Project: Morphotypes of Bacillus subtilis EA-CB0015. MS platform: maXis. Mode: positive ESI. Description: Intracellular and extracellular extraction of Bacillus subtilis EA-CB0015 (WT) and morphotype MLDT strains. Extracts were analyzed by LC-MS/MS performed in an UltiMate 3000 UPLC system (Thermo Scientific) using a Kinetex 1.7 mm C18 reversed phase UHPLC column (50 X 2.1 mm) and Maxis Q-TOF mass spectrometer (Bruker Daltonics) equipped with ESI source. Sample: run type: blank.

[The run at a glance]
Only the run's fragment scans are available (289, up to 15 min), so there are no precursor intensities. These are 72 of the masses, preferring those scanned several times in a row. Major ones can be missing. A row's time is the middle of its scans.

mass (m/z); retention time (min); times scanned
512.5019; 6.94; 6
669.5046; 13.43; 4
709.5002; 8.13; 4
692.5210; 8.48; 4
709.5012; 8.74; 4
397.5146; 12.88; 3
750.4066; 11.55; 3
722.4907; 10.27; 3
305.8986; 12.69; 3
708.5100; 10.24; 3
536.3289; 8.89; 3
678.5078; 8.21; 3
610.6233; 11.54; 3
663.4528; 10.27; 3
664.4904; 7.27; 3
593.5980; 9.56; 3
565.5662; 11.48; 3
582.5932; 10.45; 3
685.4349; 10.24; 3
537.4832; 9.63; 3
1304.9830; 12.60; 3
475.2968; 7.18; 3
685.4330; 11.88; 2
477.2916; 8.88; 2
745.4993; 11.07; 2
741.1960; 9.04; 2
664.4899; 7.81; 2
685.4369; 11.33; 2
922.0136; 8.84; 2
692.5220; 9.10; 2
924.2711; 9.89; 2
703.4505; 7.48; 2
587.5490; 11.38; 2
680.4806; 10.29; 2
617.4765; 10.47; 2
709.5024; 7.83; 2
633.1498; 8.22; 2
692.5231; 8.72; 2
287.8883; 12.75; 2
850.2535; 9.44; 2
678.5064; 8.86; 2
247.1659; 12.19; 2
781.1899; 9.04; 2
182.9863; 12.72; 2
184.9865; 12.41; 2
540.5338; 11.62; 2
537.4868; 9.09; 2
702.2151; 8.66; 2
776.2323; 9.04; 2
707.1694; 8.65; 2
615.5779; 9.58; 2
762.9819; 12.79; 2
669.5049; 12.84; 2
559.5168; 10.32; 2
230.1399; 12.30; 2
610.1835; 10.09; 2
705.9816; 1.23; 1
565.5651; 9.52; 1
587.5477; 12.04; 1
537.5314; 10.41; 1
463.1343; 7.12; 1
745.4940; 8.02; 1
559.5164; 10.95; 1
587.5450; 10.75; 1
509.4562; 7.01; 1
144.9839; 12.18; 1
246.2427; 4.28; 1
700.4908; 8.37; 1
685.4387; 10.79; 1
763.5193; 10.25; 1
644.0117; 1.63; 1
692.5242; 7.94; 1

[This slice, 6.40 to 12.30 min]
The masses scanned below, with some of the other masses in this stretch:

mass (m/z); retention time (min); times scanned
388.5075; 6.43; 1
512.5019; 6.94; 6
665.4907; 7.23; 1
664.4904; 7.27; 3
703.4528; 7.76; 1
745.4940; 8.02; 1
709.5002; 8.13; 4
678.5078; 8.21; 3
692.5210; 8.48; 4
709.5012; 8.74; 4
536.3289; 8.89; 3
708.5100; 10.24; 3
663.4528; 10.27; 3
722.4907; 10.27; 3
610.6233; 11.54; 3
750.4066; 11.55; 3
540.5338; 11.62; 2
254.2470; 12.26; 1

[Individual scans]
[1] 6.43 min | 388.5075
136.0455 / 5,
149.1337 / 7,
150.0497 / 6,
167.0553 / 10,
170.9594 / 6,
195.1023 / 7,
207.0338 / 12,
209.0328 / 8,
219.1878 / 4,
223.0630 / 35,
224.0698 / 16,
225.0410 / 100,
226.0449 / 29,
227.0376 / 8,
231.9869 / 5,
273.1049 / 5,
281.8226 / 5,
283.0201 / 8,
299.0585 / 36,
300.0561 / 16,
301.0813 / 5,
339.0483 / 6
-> Reads as siloxane background ion.

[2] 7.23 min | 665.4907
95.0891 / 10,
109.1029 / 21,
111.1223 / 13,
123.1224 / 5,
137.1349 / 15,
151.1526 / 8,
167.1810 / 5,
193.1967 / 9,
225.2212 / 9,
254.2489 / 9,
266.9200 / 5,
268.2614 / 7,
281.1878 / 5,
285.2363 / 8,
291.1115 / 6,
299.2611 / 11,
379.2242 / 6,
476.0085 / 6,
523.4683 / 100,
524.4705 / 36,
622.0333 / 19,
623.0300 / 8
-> Tentatively the lipid PE 30:0 (C35H70NO8P, [M+H]+). The selected precursor is its M+1 isotope peak.

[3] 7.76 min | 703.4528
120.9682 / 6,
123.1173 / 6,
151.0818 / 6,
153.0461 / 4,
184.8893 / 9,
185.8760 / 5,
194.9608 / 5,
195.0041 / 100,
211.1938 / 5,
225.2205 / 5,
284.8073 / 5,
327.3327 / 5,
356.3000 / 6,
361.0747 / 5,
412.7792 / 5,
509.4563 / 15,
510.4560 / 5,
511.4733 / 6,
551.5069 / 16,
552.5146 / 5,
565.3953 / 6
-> C35H69NaO10P+; most likely C35H69O10P as [M+Na]+. No structure assigned. Class: Glycerophospholipids.
Annotated peaks: 551.5069 C33H68NaO4+ | 511.4733 C32H63O4+ | 225.2205 C15H29O+ | 123.1173 C9H15+ | 120.9682 C2H2O4P+

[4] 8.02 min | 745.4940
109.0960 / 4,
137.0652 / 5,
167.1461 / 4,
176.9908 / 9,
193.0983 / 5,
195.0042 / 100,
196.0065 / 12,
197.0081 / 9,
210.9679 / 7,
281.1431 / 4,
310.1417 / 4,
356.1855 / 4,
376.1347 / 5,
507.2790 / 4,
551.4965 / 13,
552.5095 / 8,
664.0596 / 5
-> C38H75NaO10P+; most likely C38H75O10P as [M+Na]+. No structure assigned. Class: Glycerophospholipids.

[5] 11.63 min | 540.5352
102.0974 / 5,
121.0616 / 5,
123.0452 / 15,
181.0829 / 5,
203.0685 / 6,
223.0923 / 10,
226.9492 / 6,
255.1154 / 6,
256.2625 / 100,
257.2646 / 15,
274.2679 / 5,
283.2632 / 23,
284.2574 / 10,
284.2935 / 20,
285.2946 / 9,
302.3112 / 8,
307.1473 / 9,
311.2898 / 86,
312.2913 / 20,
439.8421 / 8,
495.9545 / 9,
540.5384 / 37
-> Best ion formula, uncertain: C34H70NO3+.
Annotated peaks: 540.5384 C34H70NO3+ precursor | 284.2935 C18H38NO+ | 284.2574 C17H34NO2+ | 283.2632 C18H35O2+ | 256.2625 C16H34NO+

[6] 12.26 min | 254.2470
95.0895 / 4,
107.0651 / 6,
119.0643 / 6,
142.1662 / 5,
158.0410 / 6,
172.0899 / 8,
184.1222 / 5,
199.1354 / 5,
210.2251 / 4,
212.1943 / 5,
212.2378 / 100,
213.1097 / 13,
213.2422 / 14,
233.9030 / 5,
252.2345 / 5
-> Best ion formula, uncertain: C16H32NO+.
Annotated peaks: 212.2378 C14H30N+

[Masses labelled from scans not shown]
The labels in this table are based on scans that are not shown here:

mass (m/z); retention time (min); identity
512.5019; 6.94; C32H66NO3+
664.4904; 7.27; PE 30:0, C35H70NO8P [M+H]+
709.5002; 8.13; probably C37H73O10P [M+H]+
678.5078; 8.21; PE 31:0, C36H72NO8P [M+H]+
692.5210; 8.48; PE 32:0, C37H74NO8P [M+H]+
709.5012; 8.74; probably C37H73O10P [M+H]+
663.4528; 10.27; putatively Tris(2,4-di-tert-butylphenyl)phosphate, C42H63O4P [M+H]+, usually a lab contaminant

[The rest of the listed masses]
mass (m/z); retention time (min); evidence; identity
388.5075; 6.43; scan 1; probably a siloxane background ion
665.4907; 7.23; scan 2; perhaps an isotope peak of C35H71NO8P+
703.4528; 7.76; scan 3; probably C35H69O10P [M+Na]+
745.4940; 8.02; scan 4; probably C38H75O10P [M+Na]+
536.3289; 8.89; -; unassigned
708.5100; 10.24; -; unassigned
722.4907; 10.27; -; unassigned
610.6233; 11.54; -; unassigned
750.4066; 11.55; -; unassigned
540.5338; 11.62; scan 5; tentatively C34H70NO3+
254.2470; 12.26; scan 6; tentatively C16H32NO+